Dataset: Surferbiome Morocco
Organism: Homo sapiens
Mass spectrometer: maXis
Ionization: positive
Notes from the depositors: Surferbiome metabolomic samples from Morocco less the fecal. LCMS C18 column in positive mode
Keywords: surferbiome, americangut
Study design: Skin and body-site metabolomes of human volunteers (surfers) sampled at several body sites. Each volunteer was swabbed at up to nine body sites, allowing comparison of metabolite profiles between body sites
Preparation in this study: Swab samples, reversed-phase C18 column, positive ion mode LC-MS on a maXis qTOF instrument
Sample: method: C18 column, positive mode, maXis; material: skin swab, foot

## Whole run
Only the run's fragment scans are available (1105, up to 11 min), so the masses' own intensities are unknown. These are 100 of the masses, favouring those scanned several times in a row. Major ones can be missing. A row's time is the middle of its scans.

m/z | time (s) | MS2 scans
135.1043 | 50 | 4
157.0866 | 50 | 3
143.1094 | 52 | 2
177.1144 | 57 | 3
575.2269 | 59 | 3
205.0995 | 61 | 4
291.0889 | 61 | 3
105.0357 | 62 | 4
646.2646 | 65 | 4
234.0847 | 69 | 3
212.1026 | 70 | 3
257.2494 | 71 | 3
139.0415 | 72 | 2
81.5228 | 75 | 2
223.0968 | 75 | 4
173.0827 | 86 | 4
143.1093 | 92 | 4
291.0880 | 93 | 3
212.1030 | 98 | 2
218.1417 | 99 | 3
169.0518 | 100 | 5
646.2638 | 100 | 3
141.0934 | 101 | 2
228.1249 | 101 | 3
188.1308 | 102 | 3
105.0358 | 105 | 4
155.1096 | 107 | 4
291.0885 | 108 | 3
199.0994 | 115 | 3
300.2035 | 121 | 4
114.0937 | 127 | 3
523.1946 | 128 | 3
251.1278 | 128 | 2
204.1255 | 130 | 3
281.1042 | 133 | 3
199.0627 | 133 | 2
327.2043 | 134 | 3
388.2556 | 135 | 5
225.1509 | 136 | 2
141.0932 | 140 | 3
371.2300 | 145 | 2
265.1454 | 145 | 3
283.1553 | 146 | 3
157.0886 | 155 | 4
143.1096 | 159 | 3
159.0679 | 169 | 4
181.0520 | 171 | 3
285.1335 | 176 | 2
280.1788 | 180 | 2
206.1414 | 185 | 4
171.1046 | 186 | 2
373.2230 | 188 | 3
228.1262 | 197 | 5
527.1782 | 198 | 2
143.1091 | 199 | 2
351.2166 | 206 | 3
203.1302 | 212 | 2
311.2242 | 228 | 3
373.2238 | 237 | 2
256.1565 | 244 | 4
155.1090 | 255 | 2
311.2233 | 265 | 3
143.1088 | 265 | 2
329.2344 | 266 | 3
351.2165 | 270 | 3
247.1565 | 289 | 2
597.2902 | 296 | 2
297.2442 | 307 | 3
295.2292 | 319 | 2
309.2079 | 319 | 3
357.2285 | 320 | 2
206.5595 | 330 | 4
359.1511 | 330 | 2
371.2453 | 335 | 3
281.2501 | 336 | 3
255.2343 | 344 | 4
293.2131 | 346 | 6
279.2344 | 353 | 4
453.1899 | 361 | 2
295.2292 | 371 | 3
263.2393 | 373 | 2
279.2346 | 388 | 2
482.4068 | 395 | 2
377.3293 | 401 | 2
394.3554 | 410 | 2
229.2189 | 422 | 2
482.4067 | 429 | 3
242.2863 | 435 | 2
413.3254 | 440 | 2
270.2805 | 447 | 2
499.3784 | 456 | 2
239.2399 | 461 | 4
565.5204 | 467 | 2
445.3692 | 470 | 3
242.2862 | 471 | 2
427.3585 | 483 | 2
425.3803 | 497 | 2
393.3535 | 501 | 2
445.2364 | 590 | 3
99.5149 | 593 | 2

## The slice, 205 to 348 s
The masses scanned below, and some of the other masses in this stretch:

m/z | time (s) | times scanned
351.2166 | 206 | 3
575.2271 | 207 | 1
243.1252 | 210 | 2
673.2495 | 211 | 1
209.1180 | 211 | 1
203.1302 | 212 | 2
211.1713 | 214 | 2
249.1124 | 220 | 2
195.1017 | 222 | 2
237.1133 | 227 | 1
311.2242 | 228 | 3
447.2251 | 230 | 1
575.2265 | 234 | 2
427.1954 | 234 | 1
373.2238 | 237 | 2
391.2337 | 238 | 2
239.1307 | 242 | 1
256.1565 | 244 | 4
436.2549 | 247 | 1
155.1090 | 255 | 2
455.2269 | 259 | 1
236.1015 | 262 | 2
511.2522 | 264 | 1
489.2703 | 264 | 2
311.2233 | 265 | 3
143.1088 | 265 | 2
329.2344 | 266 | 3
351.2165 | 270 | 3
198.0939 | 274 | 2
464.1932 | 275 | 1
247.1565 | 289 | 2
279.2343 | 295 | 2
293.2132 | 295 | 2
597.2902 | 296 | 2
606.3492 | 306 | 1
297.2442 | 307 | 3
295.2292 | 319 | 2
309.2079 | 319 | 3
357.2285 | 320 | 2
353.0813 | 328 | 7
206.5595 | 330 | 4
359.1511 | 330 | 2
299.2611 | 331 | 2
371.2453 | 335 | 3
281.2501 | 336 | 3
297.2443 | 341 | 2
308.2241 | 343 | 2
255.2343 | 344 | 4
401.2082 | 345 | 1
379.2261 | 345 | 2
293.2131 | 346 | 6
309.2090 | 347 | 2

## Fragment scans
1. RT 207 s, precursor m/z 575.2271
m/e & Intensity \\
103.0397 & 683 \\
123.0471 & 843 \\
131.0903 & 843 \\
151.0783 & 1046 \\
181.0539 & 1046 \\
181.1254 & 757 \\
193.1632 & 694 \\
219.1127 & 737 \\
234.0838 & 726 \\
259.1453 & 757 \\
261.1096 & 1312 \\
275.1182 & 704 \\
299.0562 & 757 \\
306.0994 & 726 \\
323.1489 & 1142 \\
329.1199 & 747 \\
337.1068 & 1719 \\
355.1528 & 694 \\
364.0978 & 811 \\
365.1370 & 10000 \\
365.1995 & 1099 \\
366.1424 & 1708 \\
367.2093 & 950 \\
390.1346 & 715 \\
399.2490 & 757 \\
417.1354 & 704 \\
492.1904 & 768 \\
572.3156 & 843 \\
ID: Candidate ion formulas, none certain: C28H35N2O11+, score 0.11. Small ions: 103.0397 C4H7O3+.

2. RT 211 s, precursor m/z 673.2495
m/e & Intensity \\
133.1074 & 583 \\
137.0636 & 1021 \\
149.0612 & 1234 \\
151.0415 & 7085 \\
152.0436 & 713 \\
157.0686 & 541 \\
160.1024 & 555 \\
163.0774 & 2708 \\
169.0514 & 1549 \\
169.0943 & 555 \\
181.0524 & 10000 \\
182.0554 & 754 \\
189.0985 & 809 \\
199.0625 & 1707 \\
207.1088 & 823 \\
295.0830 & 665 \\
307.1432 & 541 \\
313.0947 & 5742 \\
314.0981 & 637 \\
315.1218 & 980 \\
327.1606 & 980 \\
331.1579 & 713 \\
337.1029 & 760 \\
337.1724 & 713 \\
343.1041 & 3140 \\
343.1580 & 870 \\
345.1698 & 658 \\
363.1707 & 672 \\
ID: Ion C34H41O14+, likely [M+H]+ of C34H40O14; structure open. Confidence 0.88.
Peak assignments: 149.0612 C9H9O2+ | 151.0415 C8H7O3+ | 163.0774 C10H11O2+ | 169.0514 C8H9O4+ | 181.0524 C9H9O4+ | 199.0625 C9H11O5+ | 295.0830 C14H15O7+ | 307.1432 C13H23O8+ | 313.0947 C14H17O8+ | 315.1218 C25H15+ | 327.1606 C20H23O4+ | 331.1579 C19H23O5+ | 343.1041 C15H19O9+ | 343.1580 C20H23O5+ | 363.1707 C16H27O9+

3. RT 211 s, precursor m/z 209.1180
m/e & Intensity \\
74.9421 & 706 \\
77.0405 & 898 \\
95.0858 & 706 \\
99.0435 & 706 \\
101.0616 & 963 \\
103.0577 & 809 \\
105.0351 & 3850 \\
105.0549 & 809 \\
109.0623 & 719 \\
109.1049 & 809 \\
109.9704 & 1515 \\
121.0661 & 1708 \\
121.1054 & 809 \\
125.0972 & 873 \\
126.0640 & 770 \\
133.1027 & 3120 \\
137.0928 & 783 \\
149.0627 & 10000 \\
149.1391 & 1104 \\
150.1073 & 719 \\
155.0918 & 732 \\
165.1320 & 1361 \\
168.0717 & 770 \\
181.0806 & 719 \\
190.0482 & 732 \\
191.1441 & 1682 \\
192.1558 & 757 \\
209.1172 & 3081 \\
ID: Ion formula C12H17O3+; adduct and structure open. Confidence 0.93.
Peak assignments: 77.0405 C6H5+ | 95.0858 C7H11+ | 99.0435 C5H7O2+ | 101.0616 C5H9O2+ | 105.0351 C7H5O+ | 105.0549 C4H9O3+ | 121.0661 C8H9O+ | 125.0972 C8H13O+ | 133.1027 C10H13+ | 149.0627 C9H9O2+ | 209.1172 precursor

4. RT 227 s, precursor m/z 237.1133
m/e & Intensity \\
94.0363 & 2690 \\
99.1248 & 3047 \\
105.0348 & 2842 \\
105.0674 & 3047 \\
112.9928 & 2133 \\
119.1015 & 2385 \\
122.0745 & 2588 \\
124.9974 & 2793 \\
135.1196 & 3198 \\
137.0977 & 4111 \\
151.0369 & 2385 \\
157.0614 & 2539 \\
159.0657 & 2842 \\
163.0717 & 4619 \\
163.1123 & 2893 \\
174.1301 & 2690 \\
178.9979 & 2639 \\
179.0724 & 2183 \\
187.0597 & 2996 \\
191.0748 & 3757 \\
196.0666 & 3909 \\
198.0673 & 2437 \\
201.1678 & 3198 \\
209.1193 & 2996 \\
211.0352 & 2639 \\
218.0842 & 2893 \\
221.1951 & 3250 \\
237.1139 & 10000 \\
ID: Best ion formula, uncertain: C11H18NaO4+. Another ion of the same compound would help confirm this.

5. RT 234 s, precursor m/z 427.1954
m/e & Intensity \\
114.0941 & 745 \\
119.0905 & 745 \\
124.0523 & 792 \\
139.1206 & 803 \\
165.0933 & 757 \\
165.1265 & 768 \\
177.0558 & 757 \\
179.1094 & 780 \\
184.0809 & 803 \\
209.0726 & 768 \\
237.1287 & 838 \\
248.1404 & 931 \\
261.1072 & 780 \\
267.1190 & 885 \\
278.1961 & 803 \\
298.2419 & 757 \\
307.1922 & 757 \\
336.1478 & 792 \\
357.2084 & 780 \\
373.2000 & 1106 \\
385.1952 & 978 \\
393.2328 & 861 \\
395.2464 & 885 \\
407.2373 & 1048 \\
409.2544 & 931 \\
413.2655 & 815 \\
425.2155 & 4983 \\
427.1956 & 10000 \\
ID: Ion formula C19H32NaO9+; adduct and structure open. Another ion of the same compound would help confirm this.

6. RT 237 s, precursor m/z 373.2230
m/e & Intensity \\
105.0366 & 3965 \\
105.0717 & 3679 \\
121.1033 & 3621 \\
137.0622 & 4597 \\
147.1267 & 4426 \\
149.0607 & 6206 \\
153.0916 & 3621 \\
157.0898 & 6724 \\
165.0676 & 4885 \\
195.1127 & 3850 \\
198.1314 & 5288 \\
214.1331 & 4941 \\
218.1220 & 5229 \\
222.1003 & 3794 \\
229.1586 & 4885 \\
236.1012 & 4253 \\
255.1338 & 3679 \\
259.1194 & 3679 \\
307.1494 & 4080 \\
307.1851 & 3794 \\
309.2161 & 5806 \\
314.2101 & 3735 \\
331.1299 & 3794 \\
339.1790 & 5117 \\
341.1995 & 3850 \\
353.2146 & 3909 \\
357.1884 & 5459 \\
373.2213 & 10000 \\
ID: Best ion formula, uncertain: C19H33O7+. Another ion of the same compound would help confirm this. Some main peaks are unassigned, so the spectrum may be mixed.

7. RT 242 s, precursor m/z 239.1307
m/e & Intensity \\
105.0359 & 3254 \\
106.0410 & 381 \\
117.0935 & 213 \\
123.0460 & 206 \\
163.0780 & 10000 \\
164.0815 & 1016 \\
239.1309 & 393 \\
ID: Ion C13H19O4+, likely [M+H]+ of C13H18O4; structure open. Confidence 1.00. Class: Benzene and substituted derivatives.
Peak assignments: 105.0359 C7H5O+ | 163.0780 C10H11O2+ | 239.1309 precursor

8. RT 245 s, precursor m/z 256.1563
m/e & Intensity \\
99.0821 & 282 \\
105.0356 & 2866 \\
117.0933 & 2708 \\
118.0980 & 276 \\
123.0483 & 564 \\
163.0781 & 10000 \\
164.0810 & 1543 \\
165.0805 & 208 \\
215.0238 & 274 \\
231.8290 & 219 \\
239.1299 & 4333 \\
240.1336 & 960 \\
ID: Ion C13H22NO4+, likely [M+NH4]+ of C13H18O4; structure open. Confidence 0.96. Class: Benzene and substituted derivatives.
Structure candidates for C13H18O4 [M+NH4]+, most likely first: 1-(2-hydroxypropoxy)propan-2-yl benzoate, CC(O)COCC(C)OC(=O)c1ccccc1 (0.28) | 1-(1-hydroxypropan-2-yloxy)propan-2-yl benzoate, CC(CO)OCC(C)OC(=O)c1ccccc1 (0.09) | 2-(2-hydroxypropoxy)propyl benzoate, CC(O)COC(C)COC(=O)c1ccccc1 (0.07) | 2-(1-hydroxypropan-2-yloxy)propyl benzoate, CC(CO)OC(C)COC(=O)c1ccccc1 (0.03) | something else (0.53)
Peak assignments: 105.0356 C7H5O+ | 117.0933 C6H13O2+ | 163.0781 C10H11O2+ | 239.1299 C13H19O4+

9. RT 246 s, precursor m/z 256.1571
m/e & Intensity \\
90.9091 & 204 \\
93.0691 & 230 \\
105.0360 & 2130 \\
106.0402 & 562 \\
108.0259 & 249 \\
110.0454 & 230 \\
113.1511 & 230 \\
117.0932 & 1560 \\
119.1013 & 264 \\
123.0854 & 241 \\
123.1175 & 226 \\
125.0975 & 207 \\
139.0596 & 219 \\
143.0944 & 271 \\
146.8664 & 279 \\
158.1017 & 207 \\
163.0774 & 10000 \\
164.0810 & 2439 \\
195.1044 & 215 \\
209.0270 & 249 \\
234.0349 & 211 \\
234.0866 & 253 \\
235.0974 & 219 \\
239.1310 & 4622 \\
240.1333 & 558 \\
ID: Ion C13H22NO4+, likely [M+NH4]+ of C13H18O4; structure open. Confidence 0.96. Class: Benzene and substituted derivatives.
Peak assignments: 105.0360 C7H5O+ | 117.0932 C6H13O2+ | 163.0774 C10H11O2+ | 239.1310 C13H19O4+

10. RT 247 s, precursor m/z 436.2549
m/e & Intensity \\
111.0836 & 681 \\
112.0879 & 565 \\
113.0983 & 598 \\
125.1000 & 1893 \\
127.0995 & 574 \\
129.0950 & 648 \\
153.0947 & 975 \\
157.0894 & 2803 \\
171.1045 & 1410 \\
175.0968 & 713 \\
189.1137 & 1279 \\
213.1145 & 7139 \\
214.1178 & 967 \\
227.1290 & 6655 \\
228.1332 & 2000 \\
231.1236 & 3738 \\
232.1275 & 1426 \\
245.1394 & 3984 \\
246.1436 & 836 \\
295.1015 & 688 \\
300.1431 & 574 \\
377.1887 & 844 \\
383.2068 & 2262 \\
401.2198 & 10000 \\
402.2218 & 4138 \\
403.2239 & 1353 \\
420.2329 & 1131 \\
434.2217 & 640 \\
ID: Ion formula C20H38NO9+; adduct and structure open. Confidence 0.99. Class: Glycerolipids.
Peak assignments: 113.0983 C7H13O+ | 171.1045 C9H15O3+ | 175.0968 C8H15O4+ | 189.1137 C9H17O4+ | 213.1145 C11H17O4+ | 227.1290 C12H19O4+ | 231.1236 C11H19O5+ | 245.1394 C12H21O5+ | 383.2068 C20H31O7+ | 401.2198 C20H33O8+

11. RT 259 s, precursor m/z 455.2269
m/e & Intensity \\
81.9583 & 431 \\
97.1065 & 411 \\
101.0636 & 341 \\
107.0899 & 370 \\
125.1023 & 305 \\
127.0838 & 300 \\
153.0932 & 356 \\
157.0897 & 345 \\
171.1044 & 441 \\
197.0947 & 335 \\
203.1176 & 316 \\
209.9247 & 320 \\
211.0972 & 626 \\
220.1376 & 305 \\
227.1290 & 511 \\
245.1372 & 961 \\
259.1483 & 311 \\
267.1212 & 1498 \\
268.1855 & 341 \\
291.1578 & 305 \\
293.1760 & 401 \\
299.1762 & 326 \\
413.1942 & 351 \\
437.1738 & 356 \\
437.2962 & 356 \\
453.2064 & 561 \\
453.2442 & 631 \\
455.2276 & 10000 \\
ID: Best ion formula, uncertain: C21H36NaO9+.
Peak assignments: 153.0932 C9H13O2+ | 171.1044 C9H15O3+ | 267.1212 C12H20NaO5+ | 291.1578 C15H24NaO4+ | 293.1760 C15H26NaO4+ | 455.2276 precursor

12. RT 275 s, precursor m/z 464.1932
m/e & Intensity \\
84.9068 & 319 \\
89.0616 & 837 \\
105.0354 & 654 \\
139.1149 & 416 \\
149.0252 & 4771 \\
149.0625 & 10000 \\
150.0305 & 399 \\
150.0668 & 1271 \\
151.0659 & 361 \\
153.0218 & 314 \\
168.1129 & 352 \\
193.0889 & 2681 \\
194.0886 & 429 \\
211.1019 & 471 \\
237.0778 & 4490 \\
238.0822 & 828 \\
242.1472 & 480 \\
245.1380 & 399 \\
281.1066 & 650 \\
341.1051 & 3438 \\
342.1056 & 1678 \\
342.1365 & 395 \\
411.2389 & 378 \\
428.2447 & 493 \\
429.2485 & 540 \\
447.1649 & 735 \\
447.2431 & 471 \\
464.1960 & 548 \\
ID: Ion C23H30NO9+, likely [M+NH4]+ of C23H26O9; structure open. Confidence 0.93. Class: Benzene and substituted derivatives.
Structure candidates for C23H26O9 [M+NH4]+, most likely first: O=C(OCCOCCOC(=O)c1ccccc1C(=O)OCCOCCO)c1ccccc1 (in silico) (0.23) | something else (0.77)
Peak assignments: 89.0616 C4H9O2+ | 105.0354 C7H5O+ | 149.0252 C8H5O3+ | 149.0625 C9H9O2+ | 193.0889 C11H13O3+ | 237.0778 C12H13O5+ | 447.1649 C23H27O9+ | 464.1960 precursor

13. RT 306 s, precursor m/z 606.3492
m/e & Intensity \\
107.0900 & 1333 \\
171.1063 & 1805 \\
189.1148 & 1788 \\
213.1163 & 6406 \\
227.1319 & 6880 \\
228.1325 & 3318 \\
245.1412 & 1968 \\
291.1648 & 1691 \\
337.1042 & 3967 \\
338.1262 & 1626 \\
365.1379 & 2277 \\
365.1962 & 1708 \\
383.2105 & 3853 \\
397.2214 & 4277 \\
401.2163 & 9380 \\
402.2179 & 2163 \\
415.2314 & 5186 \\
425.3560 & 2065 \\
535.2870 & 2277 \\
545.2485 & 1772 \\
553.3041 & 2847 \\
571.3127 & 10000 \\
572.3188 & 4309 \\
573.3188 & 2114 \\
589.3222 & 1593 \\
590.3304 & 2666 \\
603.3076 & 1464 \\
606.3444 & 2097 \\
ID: Ion formula C29H52NO12+; adduct and structure open. Confidence 0.98. Class: Glycerolipids.
Peak assignments: 189.1148 C9H17O4+ | 245.1412 C12H21O5+ | 383.2105 C20H31O7+ | 397.2214 C21H33O7+ | 401.2163 C20H33O8+ | 553.3041 C29H45O10+ | 571.3127 C29H47O11+ | 589.3222 C29H49O12+

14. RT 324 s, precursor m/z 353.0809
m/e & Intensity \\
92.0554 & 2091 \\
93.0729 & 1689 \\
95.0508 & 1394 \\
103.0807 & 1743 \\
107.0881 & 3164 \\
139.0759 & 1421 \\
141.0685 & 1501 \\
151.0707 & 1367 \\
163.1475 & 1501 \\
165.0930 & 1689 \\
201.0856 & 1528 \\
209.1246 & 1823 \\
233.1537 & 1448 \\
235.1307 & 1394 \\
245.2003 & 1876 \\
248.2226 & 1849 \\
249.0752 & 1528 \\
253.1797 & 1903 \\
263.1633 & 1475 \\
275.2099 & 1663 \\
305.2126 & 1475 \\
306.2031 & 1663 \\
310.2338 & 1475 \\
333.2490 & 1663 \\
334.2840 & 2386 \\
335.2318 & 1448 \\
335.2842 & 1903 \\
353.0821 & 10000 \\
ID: Best ion formula, uncertain: C18H18KO5+. Another ion of the same compound would help confirm this. Some main peaks are unassigned, so the spectrum may be mixed.

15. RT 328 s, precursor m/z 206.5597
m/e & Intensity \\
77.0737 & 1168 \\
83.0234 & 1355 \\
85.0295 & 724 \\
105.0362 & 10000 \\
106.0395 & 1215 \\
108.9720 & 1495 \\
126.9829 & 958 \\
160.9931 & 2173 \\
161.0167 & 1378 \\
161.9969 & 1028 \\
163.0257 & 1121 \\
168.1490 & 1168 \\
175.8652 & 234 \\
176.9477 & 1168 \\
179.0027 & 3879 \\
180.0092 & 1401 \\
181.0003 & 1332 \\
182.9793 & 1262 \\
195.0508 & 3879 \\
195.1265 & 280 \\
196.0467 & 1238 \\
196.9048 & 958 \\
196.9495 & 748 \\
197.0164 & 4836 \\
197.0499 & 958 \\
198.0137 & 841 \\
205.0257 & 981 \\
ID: Unassigned.

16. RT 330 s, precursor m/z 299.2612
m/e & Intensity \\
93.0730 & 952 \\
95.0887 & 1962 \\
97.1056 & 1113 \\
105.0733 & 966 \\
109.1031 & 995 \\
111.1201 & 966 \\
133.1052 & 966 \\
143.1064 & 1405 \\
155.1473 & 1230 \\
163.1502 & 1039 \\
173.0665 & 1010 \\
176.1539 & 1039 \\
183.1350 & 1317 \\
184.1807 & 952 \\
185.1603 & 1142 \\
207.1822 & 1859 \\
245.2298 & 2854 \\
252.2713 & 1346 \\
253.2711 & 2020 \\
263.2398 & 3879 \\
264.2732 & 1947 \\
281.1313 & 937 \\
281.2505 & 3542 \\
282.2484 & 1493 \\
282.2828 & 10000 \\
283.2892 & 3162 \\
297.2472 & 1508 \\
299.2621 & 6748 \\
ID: Best ion formula, uncertain: C18H35O3+. Some main peaks are unassigned, so the spectrum may be mixed.

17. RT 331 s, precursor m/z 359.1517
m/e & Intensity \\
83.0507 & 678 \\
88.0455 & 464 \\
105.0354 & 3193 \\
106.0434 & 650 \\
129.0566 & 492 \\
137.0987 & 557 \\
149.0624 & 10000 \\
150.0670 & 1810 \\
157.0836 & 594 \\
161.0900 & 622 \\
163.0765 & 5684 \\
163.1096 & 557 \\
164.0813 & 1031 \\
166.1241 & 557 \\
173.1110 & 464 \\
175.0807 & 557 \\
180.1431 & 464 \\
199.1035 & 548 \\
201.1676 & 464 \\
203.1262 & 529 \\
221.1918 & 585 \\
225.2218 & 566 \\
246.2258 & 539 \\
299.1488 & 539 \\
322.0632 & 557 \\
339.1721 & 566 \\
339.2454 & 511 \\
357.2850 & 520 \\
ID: Ion formula C20H23O6+; adduct and structure open. Confidence 0.93.
Structure candidates for C20H22O6 [M+H]+, most likely first: Triethylene glycol dibenzoate, O=C(OCCOCCOCCOC(=O)c1ccccc1)c1ccccc1 (0.43) | something else (0.57)
Peak assignments: 83.0507 C5H7O+ | 105.0354 C7H5O+ | 129.0566 C6H9O3+ | 137.0987 C9H13O+ | 149.0624 C9H9O2+ | 163.0765 C10H11O2+

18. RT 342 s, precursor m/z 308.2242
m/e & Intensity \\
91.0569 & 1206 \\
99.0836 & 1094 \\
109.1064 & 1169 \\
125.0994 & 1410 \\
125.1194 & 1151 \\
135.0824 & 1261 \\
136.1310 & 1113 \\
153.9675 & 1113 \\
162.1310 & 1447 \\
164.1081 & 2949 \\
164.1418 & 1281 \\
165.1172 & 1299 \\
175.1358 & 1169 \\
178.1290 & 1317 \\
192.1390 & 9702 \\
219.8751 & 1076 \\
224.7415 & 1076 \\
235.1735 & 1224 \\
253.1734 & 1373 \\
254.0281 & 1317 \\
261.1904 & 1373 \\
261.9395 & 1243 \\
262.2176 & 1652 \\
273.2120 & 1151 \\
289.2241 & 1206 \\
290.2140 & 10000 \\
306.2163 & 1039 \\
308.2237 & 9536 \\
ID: Ion formula C18H30NO3+; adduct and structure open. Confidence 0.96.
Peak assignments: 135.0824 C9H11O+ | 164.1081 C10H14NO+ | 175.1358 C9H19O3+ | 192.1390 C12H18NO+ | 235.1735 C15H23O2+ | 262.2176 C17H28NO+ | 290.2140 C18H28NO2+

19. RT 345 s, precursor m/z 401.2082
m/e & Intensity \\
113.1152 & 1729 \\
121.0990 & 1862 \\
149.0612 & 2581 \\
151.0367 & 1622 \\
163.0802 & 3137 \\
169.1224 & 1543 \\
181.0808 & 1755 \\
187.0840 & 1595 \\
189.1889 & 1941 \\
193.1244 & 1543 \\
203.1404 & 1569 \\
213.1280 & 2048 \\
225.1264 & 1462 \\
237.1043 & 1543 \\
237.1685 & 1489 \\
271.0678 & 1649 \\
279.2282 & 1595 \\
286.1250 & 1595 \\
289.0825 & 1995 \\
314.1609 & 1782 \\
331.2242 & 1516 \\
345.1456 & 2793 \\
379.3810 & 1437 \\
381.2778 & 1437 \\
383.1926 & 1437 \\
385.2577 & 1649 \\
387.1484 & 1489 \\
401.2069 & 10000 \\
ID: Best ion formula, uncertain: C22H29N2O5+. Another ion of the same compound would help confirm this.

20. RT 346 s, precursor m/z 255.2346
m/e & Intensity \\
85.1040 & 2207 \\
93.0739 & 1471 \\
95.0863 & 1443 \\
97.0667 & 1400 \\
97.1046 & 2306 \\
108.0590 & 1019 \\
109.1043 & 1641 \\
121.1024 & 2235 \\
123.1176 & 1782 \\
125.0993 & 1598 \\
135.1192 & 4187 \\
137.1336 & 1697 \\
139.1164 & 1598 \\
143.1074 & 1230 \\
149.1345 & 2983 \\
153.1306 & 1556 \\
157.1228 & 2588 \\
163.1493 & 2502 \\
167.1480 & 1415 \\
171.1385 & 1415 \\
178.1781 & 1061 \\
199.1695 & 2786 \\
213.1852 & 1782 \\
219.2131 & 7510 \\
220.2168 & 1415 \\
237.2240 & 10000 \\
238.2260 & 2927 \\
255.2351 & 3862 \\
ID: Ion formula C16H31O2+; adduct and structure open. Confidence 0.99.
Peak assignments: 95.0863 C7H11+ | 97.0667 C6H9O+ | 121.1024 C9H13+ | 123.1176 C9H15+ | 135.1192 C10H15+ | 137.1336 C10H17+ | 143.1074 C8H15O2+ | 157.1228 C9H17O2+ | 171.1385 C10H19O2+ | 199.1695 C12H23O2+ | 213.1852 C13H25O2+ | 219.2131 C16H27+ | 237.2240 C16H29O+ | 255.2351 precursor

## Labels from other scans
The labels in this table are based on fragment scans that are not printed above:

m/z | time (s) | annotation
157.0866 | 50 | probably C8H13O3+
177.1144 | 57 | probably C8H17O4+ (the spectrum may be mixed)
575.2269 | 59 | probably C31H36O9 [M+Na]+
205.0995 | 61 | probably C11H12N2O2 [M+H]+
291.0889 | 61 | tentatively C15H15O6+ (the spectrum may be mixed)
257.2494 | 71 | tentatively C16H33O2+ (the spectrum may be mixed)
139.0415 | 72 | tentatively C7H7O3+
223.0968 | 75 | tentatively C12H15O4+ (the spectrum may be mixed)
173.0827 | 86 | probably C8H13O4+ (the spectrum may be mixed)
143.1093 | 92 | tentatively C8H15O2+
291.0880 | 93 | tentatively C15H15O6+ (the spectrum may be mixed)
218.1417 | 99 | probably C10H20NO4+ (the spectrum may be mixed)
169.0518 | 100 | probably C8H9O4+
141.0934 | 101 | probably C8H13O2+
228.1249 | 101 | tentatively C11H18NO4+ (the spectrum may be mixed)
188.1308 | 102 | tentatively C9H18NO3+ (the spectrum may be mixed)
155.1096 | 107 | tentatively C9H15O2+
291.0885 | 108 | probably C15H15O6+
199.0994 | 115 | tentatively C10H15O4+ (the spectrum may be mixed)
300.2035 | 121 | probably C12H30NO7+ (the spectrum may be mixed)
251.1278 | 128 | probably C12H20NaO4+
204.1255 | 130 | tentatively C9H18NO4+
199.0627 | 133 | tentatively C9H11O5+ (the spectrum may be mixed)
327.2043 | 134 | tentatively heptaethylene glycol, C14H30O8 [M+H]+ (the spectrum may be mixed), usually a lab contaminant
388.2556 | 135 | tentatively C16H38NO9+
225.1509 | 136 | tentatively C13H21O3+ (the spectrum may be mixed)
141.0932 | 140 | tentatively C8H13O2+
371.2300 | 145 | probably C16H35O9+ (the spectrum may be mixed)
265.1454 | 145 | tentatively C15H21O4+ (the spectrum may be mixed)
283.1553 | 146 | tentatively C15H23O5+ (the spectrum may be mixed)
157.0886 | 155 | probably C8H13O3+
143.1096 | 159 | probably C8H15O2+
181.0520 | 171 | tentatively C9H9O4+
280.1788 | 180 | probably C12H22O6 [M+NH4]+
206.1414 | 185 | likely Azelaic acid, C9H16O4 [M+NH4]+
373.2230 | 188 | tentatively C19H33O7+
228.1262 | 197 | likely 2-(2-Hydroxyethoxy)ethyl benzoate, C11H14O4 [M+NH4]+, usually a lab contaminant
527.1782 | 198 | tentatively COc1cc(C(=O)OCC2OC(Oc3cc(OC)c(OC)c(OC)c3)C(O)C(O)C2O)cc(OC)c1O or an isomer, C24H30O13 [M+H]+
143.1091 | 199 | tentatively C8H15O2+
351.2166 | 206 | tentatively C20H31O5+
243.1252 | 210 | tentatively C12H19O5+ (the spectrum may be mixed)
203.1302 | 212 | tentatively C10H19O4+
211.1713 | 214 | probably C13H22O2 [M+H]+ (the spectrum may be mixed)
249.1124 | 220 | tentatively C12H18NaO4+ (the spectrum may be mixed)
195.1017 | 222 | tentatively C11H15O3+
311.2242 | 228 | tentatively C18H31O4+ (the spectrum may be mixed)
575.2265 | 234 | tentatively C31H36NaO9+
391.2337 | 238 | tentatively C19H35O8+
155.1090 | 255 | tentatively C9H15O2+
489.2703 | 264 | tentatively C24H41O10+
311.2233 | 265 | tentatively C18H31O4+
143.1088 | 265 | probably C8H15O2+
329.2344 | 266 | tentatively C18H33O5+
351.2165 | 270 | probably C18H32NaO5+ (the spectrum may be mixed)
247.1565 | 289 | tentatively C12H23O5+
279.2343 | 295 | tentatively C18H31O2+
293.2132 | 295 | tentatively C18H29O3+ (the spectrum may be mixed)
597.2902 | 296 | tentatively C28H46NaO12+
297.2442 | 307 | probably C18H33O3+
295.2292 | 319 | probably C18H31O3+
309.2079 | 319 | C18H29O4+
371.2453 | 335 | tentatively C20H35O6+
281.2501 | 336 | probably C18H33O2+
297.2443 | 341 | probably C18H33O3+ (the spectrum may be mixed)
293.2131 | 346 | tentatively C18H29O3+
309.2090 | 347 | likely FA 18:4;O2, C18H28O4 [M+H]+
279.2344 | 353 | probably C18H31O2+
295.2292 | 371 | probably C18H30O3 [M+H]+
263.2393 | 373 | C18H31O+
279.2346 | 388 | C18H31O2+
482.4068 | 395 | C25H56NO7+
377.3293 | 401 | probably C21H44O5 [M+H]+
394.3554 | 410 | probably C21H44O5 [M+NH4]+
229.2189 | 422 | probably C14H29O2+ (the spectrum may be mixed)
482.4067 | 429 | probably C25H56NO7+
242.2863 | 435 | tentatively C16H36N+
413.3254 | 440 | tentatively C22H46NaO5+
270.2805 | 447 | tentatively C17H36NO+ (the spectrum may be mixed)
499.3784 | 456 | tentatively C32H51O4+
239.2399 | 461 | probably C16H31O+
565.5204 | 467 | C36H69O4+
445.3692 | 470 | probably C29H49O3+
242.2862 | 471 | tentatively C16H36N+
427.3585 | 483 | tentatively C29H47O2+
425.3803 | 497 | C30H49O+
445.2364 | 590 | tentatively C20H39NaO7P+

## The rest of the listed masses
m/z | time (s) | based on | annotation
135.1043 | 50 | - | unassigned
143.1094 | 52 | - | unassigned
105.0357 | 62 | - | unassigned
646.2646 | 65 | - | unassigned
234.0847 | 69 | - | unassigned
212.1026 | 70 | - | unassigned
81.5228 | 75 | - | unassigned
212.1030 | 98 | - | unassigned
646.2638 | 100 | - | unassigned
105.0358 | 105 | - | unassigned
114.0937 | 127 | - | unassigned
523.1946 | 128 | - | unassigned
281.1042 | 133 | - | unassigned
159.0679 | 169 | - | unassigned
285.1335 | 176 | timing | probably [M+Na]+ of the molecule that gives 280.1788 (C12H22O6)
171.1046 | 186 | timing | probably [M+H-H2O]+ of the molecule that gives 206.1414 (likely Azelaic acid)
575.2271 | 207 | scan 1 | unassigned
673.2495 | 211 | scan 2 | probably C34H40O14 [M+H]+
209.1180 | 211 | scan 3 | C12H17O3+
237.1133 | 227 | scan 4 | tentatively C11H18NaO4+
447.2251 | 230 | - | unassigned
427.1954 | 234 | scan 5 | probably C19H32NaO9+
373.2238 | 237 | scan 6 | tentatively C19H33O7+ (the spectrum may be mixed)
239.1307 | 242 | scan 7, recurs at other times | probably C13H18O4 [M+H]+ (perhaps background, or a peak's tail)
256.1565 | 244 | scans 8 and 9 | probably C13H18O4 [M+NH4]+
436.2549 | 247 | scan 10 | C20H38NO9+
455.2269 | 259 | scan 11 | tentatively C21H36NaO9+
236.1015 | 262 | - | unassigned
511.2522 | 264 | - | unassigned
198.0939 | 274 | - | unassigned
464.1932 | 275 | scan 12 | probably C23H26O9 [M+NH4]+
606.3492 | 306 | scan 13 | C29H52NO12+
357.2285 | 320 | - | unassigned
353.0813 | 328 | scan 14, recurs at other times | tentatively C18H18KO5+ (the spectrum may be mixed) (perhaps background, or a peak's tail)
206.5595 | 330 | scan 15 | unassigned
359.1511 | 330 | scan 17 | C20H23O6+
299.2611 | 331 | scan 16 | tentatively C18H35O3+ (the spectrum may be mixed)
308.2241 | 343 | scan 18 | C18H30NO3+
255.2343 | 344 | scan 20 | C16H31O2+
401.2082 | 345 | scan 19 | tentatively C22H29N2O5+
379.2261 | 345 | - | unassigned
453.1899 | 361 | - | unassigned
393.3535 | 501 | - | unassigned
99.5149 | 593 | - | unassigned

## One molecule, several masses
- At 180 s, 2 masses probably come from one molecule, C12H22O6: 280.1788 [M+NH4]+ and 285.1335 [M+Na]+.
- At 185 s, 2 masses probably come from one molecule, likely Azelaic acid (C9H16O4): 206.1414 [M+NH4]+ and 171.1046 [M+H-H2O]+.